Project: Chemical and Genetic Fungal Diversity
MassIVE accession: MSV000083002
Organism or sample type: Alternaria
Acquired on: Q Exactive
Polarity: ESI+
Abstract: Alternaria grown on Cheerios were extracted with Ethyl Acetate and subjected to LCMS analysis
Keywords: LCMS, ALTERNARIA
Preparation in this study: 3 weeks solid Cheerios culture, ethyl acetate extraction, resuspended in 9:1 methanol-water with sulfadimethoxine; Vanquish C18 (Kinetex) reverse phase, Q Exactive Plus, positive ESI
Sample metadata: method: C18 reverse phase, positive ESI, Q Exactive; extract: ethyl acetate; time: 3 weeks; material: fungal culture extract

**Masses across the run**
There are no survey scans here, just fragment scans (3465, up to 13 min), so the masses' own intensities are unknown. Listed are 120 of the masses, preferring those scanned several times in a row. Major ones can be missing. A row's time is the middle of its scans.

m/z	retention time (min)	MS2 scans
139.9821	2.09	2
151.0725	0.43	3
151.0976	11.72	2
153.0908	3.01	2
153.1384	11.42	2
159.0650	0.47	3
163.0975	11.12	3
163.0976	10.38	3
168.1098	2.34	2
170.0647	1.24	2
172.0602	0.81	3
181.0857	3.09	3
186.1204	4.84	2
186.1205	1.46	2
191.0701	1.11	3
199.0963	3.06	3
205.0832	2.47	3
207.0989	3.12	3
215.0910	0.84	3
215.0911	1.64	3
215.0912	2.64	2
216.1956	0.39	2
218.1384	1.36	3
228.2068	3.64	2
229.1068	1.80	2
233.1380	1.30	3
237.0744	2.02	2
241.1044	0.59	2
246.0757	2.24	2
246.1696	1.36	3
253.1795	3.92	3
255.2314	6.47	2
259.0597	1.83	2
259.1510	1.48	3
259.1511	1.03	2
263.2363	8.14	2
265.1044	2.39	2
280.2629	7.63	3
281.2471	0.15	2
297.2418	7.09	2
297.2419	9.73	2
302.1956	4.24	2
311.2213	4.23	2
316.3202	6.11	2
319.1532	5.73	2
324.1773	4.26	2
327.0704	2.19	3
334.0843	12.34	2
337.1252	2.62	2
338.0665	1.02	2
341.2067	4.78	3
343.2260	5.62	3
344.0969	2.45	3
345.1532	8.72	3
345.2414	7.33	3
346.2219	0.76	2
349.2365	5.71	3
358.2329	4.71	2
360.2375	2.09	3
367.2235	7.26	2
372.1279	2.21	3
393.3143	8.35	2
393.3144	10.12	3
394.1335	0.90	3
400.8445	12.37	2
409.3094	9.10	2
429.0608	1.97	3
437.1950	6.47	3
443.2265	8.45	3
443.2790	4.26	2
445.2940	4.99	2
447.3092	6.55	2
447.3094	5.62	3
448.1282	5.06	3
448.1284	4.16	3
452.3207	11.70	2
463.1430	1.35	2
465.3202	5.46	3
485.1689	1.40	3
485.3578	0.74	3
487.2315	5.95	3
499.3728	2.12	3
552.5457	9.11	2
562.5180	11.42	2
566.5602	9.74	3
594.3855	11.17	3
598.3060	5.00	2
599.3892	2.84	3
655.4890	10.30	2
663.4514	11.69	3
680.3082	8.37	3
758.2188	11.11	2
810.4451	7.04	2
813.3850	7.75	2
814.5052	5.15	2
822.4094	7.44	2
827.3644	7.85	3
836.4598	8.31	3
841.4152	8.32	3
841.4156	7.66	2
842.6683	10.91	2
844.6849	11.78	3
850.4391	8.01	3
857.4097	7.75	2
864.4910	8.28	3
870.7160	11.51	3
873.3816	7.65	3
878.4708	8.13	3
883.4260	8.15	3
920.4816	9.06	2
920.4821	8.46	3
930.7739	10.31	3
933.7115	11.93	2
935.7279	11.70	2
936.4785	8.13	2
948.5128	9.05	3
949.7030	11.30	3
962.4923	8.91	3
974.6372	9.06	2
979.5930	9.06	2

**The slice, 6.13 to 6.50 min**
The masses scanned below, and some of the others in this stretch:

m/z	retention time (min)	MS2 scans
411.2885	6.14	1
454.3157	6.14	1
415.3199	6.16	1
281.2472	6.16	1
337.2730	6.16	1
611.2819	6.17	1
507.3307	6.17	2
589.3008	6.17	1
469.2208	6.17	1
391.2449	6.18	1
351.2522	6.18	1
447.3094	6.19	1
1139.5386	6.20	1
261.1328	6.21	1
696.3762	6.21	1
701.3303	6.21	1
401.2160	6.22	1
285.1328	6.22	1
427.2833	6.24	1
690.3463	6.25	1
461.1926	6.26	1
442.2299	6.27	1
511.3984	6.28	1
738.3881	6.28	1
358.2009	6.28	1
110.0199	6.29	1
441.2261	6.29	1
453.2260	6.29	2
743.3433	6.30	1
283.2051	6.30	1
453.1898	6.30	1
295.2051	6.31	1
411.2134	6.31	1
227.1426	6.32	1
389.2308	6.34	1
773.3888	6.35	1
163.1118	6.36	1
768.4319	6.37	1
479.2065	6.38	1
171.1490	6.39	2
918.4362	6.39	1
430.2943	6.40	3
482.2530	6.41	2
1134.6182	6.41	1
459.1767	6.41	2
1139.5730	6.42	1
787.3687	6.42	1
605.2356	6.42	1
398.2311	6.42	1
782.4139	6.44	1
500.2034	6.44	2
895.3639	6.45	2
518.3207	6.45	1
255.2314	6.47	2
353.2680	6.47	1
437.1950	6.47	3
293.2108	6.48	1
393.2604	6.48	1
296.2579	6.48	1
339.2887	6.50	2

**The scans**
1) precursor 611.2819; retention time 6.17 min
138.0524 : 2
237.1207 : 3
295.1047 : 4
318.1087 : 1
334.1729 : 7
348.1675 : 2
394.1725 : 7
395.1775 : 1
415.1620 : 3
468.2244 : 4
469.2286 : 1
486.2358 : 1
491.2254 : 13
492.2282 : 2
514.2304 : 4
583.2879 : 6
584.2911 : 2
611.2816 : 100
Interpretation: Best ion formula, uncertain: C33H40N4NaO6+. (p = 0.58).
Candidates for C33H40N4O6 [M+Na]+, with the chance of each:
- CC(C)C1NC(=O)C2CCCN2C(=O)C(Cc2ccccc2)NC(=O)C(Cc2ccccc2)OC(=O)C2CCCN2C1=O (in silico): 13%
- something else: 87%
Assigned peaks:
- 138.0524 C5H9NNaO2+
- 237.1207 C10H18N2NaO3+
- 295.1047 C15H16N2NaO3+
- 334.1729 C15H25N3NaO4+
- 348.1675 C19H23N3NaO2+
- 394.1725 C20H25N3NaO4+
- 468.2244 C27H31N3NaO3+ (C6H9NO3 lost)
- 486.2358 C27H33N3NaO4+ (C6H7NO2 lost)
- 491.2254 C25H32N4NaO5+ (C8H8O lost)
- 514.2304 C28H33N3NaO5+ (C5H7NO lost)
- 583.2879 C32H40N4NaO5+ (CO lost)
- 611.2816 precursor

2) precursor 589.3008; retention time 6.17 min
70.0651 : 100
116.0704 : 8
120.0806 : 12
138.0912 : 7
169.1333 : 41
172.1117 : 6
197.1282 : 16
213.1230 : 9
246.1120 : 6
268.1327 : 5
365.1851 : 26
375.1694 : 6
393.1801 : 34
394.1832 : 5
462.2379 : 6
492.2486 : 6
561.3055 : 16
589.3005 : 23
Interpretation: C33H41N4O6+; most likely C33H40N4O6 as [M+H]+. No structure assigned. (p = 1.00). Class: Peptidomimetics.
Candidates for C33H40N4O6 [M+H]+, with the chance of each:
- CC(C)C1NC(=O)C2CCCN2C(=O)C(Cc2ccccc2)NC(=O)C(Cc2ccccc2)OC(=O)C2CCCN2C1=O (in silico): 21%
- something else: 79%
Assigned peaks:
- 70.0651 C4H8N+
- 116.0704 C5H10NO2+
- 120.0806 C8H10N+
- 138.0912 C8H12NO+
- 169.1333 C9H17N2O+
- 172.1117 C12H14N+
- 197.1282 C10H17N2O2+
- 213.1230 C10H17N2O3+
- 246.1120 C14H16NO3+
- 268.1327 C17H18NO2+
- 365.1851 C22H25N2O3+
- 375.1694 C23H23N2O3+
- 393.1801 C23H25N2O4+ (C10H16N2O2 lost)
- 462.2379 C27H32N3O4+ (C6H9NO2 lost)
- 492.2486 C28H34N3O5+ (C5H7NO lost)
- 561.3055 C32H41N4O5+ (CO lost)
- 589.3005 precursor

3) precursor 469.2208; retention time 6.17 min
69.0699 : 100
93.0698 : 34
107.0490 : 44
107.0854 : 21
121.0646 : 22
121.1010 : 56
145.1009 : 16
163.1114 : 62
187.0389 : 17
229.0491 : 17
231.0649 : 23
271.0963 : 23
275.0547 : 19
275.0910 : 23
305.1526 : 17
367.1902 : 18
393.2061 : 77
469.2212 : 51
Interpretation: Ion formula C27H33O7+; adduct and structure open. (p = 0.93).
Assigned peaks:
- 69.0699 C5H9+
- 93.0698 C7H9+
- 107.0490 C7H7O+
- 107.0854 C8H11+
- 121.0646 C8H9O+
- 145.1009 C11H13+
- 163.1114 C11H15O+
- 187.0389 C11H7O3+
- 229.0491 C13H9O4+
- 231.0649 C13H11O4+
- 271.0963 C16H15O4+ (C11H18O3 lost)
- 275.0547 C14H11O6+ (C13H22O lost)
- 275.0910 C15H15O5+ (C12H18O2 lost)
- 305.1526 C21H21O2+ (C6H12O5 lost)
- 367.1902 C23H27O4+ (C4H6O3 lost)
- 393.2061 C25H29O4+ (C2H4O3 lost)
- 469.2212 precursor

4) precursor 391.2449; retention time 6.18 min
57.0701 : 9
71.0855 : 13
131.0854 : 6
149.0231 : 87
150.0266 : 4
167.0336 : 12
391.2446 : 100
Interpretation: C21H36NaO5+; most likely C21H36O5 as [M+Na]+. No structure assigned. A better scan would help confirm this. (p = 0.88).
Assigned peaks:
- 57.0701 C4H9+
- 71.0855 C5H11+
- 131.0854 C10H11+
- 149.0231 C8H5O3+
- 167.0336 C8H7O4+
- 391.2446 precursor

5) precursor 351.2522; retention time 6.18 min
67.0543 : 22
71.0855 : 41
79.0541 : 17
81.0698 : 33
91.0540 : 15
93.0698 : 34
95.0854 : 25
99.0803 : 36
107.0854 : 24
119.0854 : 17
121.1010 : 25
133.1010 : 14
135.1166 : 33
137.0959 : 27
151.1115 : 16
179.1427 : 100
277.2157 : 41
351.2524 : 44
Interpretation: Ion formula C21H35O4+; adduct and structure open. (p = 1.00).
Assigned peaks:
- 67.0543 C5H7+
- 71.0855 C5H11+
- 79.0541 C6H7+
- 81.0698 C6H9+
- 91.0540 C7H7+
- 93.0698 C7H9+
- 95.0854 C7H11+
- 99.0803 C6H11O+
- 107.0854 C8H11+
- 119.0854 C9H11+
- 133.1010 C10H13+
- 135.1166 C10H15+
- 137.0959 C9H13O+
- 151.1115 C10H15O+
- 179.1427 C12H19O+ (C9H16O3 lost)
- 277.2157 C18H29O2+ (C3H6O2 lost)
- 351.2524 precursor

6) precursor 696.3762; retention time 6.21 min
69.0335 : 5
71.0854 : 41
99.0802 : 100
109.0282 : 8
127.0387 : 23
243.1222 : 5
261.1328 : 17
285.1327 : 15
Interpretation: C32H58NO15+; most likely C32H54O15 as [M+NH4]+. No structure assigned. (p = 0.83).
Assigned peaks:
- 69.0335 C4H5O+
- 71.0854 C5H11+
- 99.0802 C6H11O+
- 109.0282 C6H5O2+
- 127.0387 C6H7O3+
- 243.1222 C12H19O5+
- 261.1328 C12H21O6+
- 285.1327 C14H21O6+

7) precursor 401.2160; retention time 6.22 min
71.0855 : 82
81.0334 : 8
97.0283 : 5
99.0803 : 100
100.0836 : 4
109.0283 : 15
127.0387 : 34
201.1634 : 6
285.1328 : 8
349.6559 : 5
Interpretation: C20H33O8+; most likely C20H32O8 as [M+H]+. No structure assigned. (p = 0.72).
Assigned peaks:
- 71.0855 C5H11+
- 81.0334 C5H5O+
- 97.0283 C5H5O2+
- 99.0803 C6H11O+
- 109.0283 C6H5O2+
- 127.0387 C6H7O3+
- 201.1634 C15H21+
- 285.1328 C14H21O6+ (C6H12O2 lost)

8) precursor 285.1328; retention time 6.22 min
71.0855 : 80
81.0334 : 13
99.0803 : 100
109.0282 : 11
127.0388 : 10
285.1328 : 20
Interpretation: Best ion formula, uncertain: C14H21O6+. (p = 0.82).
Candidates for C14H20O6 [M+H]+, with the chance of each:
- CC(=O)OC1COC2C1OC1OC3(CCCCC3)OC12: 13%
- something else: 87%
Assigned peaks:
- 71.0855 C5H11+
- 81.0334 C5H5O+
- 99.0803 C6H11O+ (C8H10O5 lost)
- 109.0282 C6H5O2+ (C8H16O4 lost)
- 127.0388 C6H7O3+ (C8H14O3 lost)
- 285.1328 precursor

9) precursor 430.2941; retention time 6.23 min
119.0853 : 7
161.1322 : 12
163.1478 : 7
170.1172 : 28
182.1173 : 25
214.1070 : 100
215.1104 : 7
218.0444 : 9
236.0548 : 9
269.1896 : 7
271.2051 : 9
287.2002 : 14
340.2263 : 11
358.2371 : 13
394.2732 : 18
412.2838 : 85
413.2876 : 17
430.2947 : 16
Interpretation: [M+H]+ of C26H39NO4; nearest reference CCC(C)c1c(O)c(C(=O)C2C3C(C)CC(C)CC3C=CC2C2(C)OC2C)c(O)n1C, or a close isomer.
Assigned peaks:
- 119.0853 C9H11+
- 161.1322 C12H17+
- 163.1478 C12H19+
- 170.1172 C9H16NO2+
- 182.1173 C10H16NO2+
- 214.1070 C10H16NO4+
- 340.2263 C22H30NO2+ (C4H10O2 lost)
- 358.2371 C22H32NO3+ (C4H8O lost)
- 394.2732 C26H36NO2+ (2 H2O lost)
- 412.2838 C26H38NO3+ (H2O lost)
- 430.2947 precursor

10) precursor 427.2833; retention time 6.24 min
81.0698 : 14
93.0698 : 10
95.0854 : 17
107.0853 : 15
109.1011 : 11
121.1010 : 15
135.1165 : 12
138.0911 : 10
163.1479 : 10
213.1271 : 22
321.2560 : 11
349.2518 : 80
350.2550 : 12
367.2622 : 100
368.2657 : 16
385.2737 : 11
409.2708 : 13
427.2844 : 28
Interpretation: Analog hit: 1-Naphthalenepentanoic acid, decahydro-5-(methoxycarbonyl)-beta,5,8a-trimethyl-2-methylene- | C=C1CCC2C(C)(C(=O)OC)CCCC2(C)C1CCC(C)CC(=O)O | [M+H]+ | delta +76.0313 | +C6H4. Likely C27H38O4, observed as [M+H]+. The link is tentative.
Assigned peaks:
- 81.0698 C6H9+
- 93.0698 C7H9+
- 95.0854 C7H11+
- 107.0853 C8H11+
- 109.1011 C8H13+
- 135.1165 C10H15+
- 163.1479 C12H19+
- 349.2518 C25H33O+ (C2H6O3 lost)
- 367.2622 C25H35O2+ (C2H4O2 lost)
- 427.2844 precursor

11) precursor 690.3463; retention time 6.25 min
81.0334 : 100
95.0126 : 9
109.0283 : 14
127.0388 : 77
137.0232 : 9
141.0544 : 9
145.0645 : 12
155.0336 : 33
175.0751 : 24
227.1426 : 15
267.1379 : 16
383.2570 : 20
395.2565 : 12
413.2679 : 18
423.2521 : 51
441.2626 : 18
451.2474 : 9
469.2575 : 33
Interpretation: Ranked ion formulas (unconfirmed): C36H52NO12+, score 0.45. Low-mass fragments fit 155.0336 C7H7O4+, 141.0544 C7H9O3+, 127.0388 C6H7O3+, 109.0283 C6H5O2+, 95.0126 C5H3O2+, 81.0334 C5H5O+.

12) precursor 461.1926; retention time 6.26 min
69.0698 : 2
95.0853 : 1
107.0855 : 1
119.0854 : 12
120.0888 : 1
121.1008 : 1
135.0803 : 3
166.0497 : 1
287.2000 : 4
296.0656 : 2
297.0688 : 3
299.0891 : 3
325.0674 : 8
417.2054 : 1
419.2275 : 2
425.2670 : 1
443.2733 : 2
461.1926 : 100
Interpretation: C26H30NaO6+; most likely C26H30O6 as [M+Na]+. No structure assigned. (p = 0.81).
Assigned peaks:
- 69.0698 C5H9+
- 95.0853 C7H11+
- 107.0855 C8H11+
- 119.0854 C9H11+
- 135.0803 C9H11O+
- 287.2000 C19H27O2+ (C7H3NaO4 lost)
- 296.0656 C15H13NaO5+•
- 299.0891 C15H16NaO5+ (C11H14O lost)
- 325.0674 C16H14NaO6+ (C10H16 lost)
- 461.1926 precursor

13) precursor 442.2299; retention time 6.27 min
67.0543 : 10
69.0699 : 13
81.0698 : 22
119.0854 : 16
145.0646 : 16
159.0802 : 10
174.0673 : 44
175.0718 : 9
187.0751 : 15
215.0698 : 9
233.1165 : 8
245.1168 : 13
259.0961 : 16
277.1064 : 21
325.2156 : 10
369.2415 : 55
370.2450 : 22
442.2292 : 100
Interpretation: Low-mass fragments fit 119.0854 C9H11+, 81.0698 C6H9+, 69.0699 C5H9+, 67.0543 C5H7+.

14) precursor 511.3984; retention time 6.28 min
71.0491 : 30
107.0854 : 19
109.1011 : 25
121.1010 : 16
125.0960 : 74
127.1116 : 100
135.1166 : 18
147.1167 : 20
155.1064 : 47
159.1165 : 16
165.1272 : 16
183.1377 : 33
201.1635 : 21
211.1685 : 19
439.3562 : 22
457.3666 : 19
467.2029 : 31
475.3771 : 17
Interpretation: C30H55O6+; most likely C30H54O6 as [M+H]+. No structure assigned. (p = 0.93). Class: Prenol lipids.
Assigned peaks:
- 71.0491 C4H7O+
- 107.0854 C8H11+
- 109.1011 C8H13+
- 125.0960 C8H13O+
- 127.1116 C8H15O+
- 135.1166 C10H15+
- 147.1167 C11H15+
- 155.1064 C9H15O2+
- 159.1165 C12H15+
- 165.1272 C11H17O+
- 183.1377 C11H19O2+
- 201.1635 C15H21+
- 211.1685 C13H23O2+
- 439.3562 C30H47O2+
- 457.3666 C30H49O3+ (3 H2O lost)
- 475.3771 C30H51O4+ (2 H2O lost)

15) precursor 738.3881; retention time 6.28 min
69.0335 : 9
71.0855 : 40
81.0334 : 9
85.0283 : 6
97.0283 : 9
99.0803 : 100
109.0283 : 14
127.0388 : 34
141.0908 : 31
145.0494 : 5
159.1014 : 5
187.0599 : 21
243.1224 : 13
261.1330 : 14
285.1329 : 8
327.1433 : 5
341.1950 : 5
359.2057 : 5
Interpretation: C34H60NO16+; most likely C34H56O16 as [M+NH4]+. No structure assigned. (p = 0.96). Class: Saccharolipids.
Assigned peaks:
- 69.0335 C4H5O+
- 71.0855 C5H11+
- 81.0334 C5H5O+
- 85.0283 C4H5O2+
- 97.0283 C5H5O2+
- 99.0803 C6H11O+
- 109.0283 C6H5O2+
- 127.0388 C6H7O3+
- 141.0908 C8H13O2+
- 145.0494 C6H9O4+
- 159.1014 C8H15O3+
- 187.0599 C8H11O5+
- 243.1224 C12H19O5+
- 261.1330 C12H21O6+
- 285.1329 C14H21O6+
- 327.1433 C16H23O7+
- 341.1950 C18H29O6+
- 359.2057 C18H31O7+

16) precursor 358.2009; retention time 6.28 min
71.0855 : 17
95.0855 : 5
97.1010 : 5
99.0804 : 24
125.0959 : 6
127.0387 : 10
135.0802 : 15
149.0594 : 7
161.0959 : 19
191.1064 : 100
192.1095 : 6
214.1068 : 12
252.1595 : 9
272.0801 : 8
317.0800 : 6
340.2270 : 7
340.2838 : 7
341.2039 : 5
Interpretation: [M+NH4]+ of C21H24O4; probably Bisphenol A diglycidyl ether, CC(C)(c1ccc(OCC2CO2)cc1)c1ccc(OCC2CO2)cc1 or a near isomer. (p = 0.83). Class: Benzene and substituted derivatives.
Candidates for C21H24O4 [M+NH4]+, with the chance of each:
- Bisphenol A diglycidyl ether, CC(C)(c1ccc(OCC2CO2)cc1)c1ccc(OCC2CO2)cc1: 25%
- something else: 75%
Assigned peaks:
- 71.0855 C5H11+
- 95.0855 C7H11+
- 97.1010 C7H13+
- 99.0804 C6H11O+
- 125.0959 C8H13O+
- 127.0387 C6H7O3+
- 135.0802 C9H11O+
- 149.0594 C9H9O2+
- 161.0959 C11H13O+ (C10H15NO3 lost)
- 191.1064 C12H15O2+ (C9H13NO2 lost)
- 214.1068 C10H16NO4+ (C11H12 lost)
- 252.1595 C14H22NO3+ (C7H6O lost)

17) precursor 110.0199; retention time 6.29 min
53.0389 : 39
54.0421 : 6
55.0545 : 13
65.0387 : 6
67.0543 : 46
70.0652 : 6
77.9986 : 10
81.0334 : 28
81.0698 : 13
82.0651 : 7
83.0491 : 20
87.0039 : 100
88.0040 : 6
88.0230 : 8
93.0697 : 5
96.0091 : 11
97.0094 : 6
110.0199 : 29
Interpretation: Low-mass fragments fit 65.0387 C5H5+.

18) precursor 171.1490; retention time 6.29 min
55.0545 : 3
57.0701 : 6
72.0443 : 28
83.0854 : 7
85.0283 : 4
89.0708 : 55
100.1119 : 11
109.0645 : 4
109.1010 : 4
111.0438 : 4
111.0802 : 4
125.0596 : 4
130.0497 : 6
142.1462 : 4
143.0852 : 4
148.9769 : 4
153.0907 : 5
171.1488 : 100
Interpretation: C9H19N2O+; most likely C9H18N2O as [M+H]+. No structure assigned. A better scan would help confirm this. (p = 0.80).
Assigned peaks:
- 55.0545 C4H7+ (C5H12N2O lost)
- 57.0701 C4H9+ (C5H10N2O lost)
- 72.0443 C3H6NO+ (C6H13N lost)
- 83.0854 C6H11+ (C3H8N2O lost)
- 89.0708 C3H9N2O+ (C6H10 lost)
- 100.1119 C6H14N+ (C3H5NO lost)
- 109.1010 C8H13+ (CH6N2O lost)
- 111.0802 C7H11O+ (C2H8N2 lost)
- 171.1488 precursor

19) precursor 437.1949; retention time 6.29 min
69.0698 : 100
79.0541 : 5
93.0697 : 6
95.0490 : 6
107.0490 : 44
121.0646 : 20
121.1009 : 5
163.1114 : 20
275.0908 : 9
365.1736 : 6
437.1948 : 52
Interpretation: Best ion formula, uncertain: C26H29O6+. (p = 0.56).
Assigned peaks:
- 69.0698 C5H9+
- 79.0541 C6H7+
- 93.0697 C7H9+
- 95.0490 C6H7O+
- 107.0490 C7H7O+
- 121.0646 C8H9O+
- 163.1114 C11H15O+
- 275.0908 C15H15O5+ (C11H14O lost)
- 365.1736 C23H25O4+ (C3H4O2 lost)
- 437.1948 precursor

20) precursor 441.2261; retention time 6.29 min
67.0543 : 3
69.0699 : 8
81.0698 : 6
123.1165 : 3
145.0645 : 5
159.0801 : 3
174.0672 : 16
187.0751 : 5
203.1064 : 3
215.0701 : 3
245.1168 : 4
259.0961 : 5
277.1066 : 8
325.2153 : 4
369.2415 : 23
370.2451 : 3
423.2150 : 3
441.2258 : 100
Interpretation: Best ion formula, uncertain: C26H33O6+. (p = 0.77).
Assigned peaks:
- 67.0543 C5H7+
- 69.0699 C5H9+
- 81.0698 C6H9+
- 123.1165 C9H15+
- 145.0645 C10H9O+
- 159.0801 C11H11O+
- 174.0672 C11H10O2+•
- 187.0751 C12H11O2+
- 203.1064 C13H15O2+
- 215.0701 C13H11O3+
- 245.1168 C15H17O3+ (C11H16O3 lost)
- 259.0961 C15H15O4+ (C11H18O2 lost)
- 277.1066 C15H17O5+ (C11H16O lost)
- 325.2153 C22H29O2+ (C4H4O4 lost)
- 369.2415 C24H33O3+ (C2O3 lost)
- 423.2150 C26H31O5+ (H2O lost)
- 441.2258 precursor

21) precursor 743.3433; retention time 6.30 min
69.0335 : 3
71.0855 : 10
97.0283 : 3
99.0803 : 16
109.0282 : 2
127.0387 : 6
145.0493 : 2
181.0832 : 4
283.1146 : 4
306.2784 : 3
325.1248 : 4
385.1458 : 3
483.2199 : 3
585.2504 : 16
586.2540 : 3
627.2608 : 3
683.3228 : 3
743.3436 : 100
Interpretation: Appears at about the same time as scan 15, and the two masses fit one molecule, C34H56O16, as [M+NH4]+ there and [M+Na]+ here. That would make the ion C34H56NaO16+.
Assigned peaks:
- 69.0335 C4H5O+
- 71.0855 C5H11+
- 97.0283 C5H5O2+
- 99.0803 C6H11O+
- 109.0282 C6H5O2+
- 127.0387 C6H7O3+
- 145.0493 C6H9O4+
- 181.0832 C8H14NaO3+
- 283.1146 C12H20NaO6+
- 325.1248 C14H22NaO7+
- 385.1458 C16H26NaO9+
- 483.2199 C22H36NaO10+
- 585.2504 C26H42NaO13+ (C8H14O3 lost)
- 627.2608 C28H44NaO14+ (C6H12O2 lost)
- 683.3228 C32H52NaO14+ (C2H4O2 lost)
- 743.3436 precursor

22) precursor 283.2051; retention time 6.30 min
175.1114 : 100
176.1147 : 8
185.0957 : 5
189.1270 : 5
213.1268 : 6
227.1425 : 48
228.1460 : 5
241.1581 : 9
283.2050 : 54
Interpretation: Ion formula C20H27O+; adduct and structure open. (p = 1.00).
Assigned peaks:
- 175.1114 C12H15O+ (C8H12 lost)
- 185.0957 C13H13O+ (C7H14 lost)
- 189.1270 C13H17O+ (C7H10 lost)
- 213.1268 C15H17O+ (C5H10 lost)
- 227.1425 C16H19O+ (C4H8 lost)
- 241.1581 C17H21O+ (C3H6 lost)
- 283.2050 precursor

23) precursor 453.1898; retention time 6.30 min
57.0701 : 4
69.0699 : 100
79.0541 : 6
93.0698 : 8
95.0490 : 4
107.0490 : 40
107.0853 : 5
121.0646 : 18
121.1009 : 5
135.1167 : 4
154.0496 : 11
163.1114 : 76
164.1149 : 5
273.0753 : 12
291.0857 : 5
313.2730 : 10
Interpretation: C26H29O7+; most likely C26H28O7 as [M+H]+. No structure assigned. (p = 0.93).
Candidates for C26H28O7 [M+H]+, with the chance of each:
- Bulgarialactone b, CCC(C)C=CC=CC=CC(=O)C=C(O)C1=C2C=C3CC(CO)OC=C3C(=O)C2(C)OC1=O: 44%
- something else: 56%
Assigned peaks:
- 57.0701 C4H9+
- 69.0699 C5H9+
- 79.0541 C6H7+
- 93.0698 C7H9+
- 95.0490 C6H7O+
- 107.0490 C7H7O+
- 107.0853 C8H11+
- 121.0646 C8H9O+
- 135.1167 C10H15+
- 163.1114 C11H15O+
- 273.0753 C15H13O5+ (C11H16O2 lost)
- 291.0857 C15H15O6+ (C11H14O lost)

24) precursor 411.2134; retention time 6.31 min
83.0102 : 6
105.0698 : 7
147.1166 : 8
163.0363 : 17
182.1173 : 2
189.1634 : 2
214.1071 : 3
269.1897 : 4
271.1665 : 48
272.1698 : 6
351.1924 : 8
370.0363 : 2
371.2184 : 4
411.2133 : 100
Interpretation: C23H32NaO5+; most likely C23H32O5 as [M+Na]+. No structure assigned. (p = 0.91).
Candidates for C23H32O5 [M+Na]+, with the chance of each:
- Tricycloalternarene b, CC(=O)OCC(C)=CCCC(C)C1=CCC2(C)OC3=C(CC12)C(=O)C(O)CC3: 11%
- something else: 89%
Assigned peaks:
- 83.0102 C2H4NaO2+
- 105.0698 C8H9+
- 147.1166 C11H15+
- 163.0363 C7H8NaO3+
- 189.1634 C14H21+
- 269.1897 C19H25O+ (C4H7NaO4 lost)
- 271.1665 C16H24NaO2+ (C7H8O3 lost)
- 351.1924 C21H28NaO3+ (C2H4O2 lost)
- 411.2133 precursor

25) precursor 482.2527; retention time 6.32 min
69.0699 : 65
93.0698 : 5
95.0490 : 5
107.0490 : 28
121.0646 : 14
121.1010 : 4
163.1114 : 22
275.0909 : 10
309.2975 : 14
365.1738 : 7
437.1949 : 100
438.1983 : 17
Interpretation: Best ion formula, uncertain: C28H36NO6+. (p = 0.63).
Assigned peaks:
- 69.0699 C5H9+
- 93.0698 C7H9+
- 95.0490 C6H7O+
- 107.0490 C7H7O+
- 121.0646 C8H9O+
- 163.1114 C11H15O+
- 275.0909 C15H15O5+
- 365.1738 C23H25O4+ (C5H11NO2 lost)
- 437.1949 C26H29O6+ (C2H7N lost)

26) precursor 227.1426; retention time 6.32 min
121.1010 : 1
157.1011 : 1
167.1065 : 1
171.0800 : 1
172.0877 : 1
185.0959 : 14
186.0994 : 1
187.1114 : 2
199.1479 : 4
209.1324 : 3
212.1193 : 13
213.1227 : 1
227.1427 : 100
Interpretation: Ion formula C16H19O+; adduct and structure open. (p = 1.00).
Assigned peaks:
- 157.1011 C12H13+ (C4H6O lost)
- 171.0800 C12H11O+ (C4H8 lost)
- 185.0959 C13H13O+ (C3H6 lost)
- 187.1114 C13H15O+ (C3H4 lost)
- 199.1479 C15H19+ (CO lost)
- 209.1324 C16H17+ (H2O lost)
- 212.1193 C15H16O+•
- 227.1427 precursor

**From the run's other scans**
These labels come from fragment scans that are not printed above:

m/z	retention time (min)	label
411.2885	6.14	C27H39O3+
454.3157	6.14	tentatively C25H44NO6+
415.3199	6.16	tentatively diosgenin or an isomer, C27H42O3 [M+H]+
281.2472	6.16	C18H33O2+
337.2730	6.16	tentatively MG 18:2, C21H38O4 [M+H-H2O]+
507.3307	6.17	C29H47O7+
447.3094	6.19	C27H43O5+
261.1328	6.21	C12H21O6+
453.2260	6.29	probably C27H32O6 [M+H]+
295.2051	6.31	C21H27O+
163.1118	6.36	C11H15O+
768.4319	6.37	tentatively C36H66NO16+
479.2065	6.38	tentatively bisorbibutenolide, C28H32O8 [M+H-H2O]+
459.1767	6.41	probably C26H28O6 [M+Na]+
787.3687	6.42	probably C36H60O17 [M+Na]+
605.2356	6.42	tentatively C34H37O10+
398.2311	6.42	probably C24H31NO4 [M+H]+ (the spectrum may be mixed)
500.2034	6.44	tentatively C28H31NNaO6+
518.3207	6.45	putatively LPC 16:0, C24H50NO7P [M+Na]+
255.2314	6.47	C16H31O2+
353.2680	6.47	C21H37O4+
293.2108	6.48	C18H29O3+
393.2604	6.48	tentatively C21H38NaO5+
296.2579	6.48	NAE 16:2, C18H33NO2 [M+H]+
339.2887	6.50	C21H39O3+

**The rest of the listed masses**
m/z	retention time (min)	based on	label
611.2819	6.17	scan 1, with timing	probably [M+Na]+ of the molecule that gives 589.3008 (C33H40N4O6)
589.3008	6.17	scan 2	probably C33H40N4O6 [M+H]+
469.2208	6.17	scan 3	C27H33O7+
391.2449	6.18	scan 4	probably C21H36O5 [M+Na]+
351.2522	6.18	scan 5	C21H35O4+
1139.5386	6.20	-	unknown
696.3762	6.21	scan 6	probably C32H54O15 [M+NH4]+
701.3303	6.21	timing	probably [M+Na]+ of the molecule that gives 696.3762 (C32H54O15)
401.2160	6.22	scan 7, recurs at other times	probably C20H32O8 [M+H]+ (perhaps background, or a peak's tail)
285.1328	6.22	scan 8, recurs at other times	tentatively C14H21O6+ (perhaps background, or a peak's tail)
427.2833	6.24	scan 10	probably C27H38O4 [M+H]+
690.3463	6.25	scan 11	unknown
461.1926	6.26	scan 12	probably C26H30O6 [M+Na]+
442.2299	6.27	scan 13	unknown
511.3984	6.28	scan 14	probably C30H54O6 [M+H]+
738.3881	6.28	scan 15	probably C34H56O16 [M+NH4]+
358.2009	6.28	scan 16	likely Bisphenol A diglycidyl ether or an isomer, C21H24O4 [M+NH4]+, usually a lab contaminant
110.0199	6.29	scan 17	unknown
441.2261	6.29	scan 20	tentatively C26H33O6+
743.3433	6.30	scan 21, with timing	probably [M+Na]+ of the molecule that gives 738.3881 (C34H56O16)
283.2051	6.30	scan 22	C20H27O+
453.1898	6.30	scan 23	probably C26H28O7 [M+H]+
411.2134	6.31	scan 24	probably C23H32O5 [M+Na]+
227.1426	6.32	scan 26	C16H19O+
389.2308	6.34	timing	probably [M+H]+ of the molecule that gives 411.2134 (C23H32O5)
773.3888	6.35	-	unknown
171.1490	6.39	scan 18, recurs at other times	probably C9H18N2O [M+H]+ (perhaps background, or a peak's tail)
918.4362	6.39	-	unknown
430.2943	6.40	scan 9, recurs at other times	tentatively CCC(C)c1c(O)c(C(=O)C2C3C(C)CC(C)CC3C=CC2C2(C)OC2C)c(O)n1C or an isomer, C26H39NO4 [M+H]+ (perhaps background, or a peak's tail)
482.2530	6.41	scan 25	tentatively C28H36NO6+
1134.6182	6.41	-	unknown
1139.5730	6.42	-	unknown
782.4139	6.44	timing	probably [M+NH4]+ of the molecule that gives 787.3687 (C36H60O17)
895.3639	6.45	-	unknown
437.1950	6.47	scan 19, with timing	probably [M+H]+ of the molecule that gives 459.1767 (C26H28O6)

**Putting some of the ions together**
- At 6.17 min, 2 masses probably come from one molecule, C33H40N4O6: 589.3008 [M+H]+ and 611.2819 [M+Na]+.
- At 6.21 min, 2 masses probably come from one molecule, C32H54O15: 696.3762 [M+NH4]+ and 701.3303 [M+Na]+.
- At 6.28 min, 2 masses probably come from one molecule, C34H56O16: 738.3881 [M+NH4]+ and 743.3433 [M+Na]+.
- At 6.31 min, 2 masses probably come from one molecule, C23H32O5: 411.2134 [M+Na]+ and 389.2308 [M+H]+.
- At 6.41 min, 2 masses probably come from one molecule, C26H28O6: 459.1767 [M+Na]+ and 437.1950 [M+H]+.
- At 6.42 min, 2 masses probably come from one molecule, C36H60O17: 787.3687 [M+Na]+ and 782.4139 [M+NH4]+.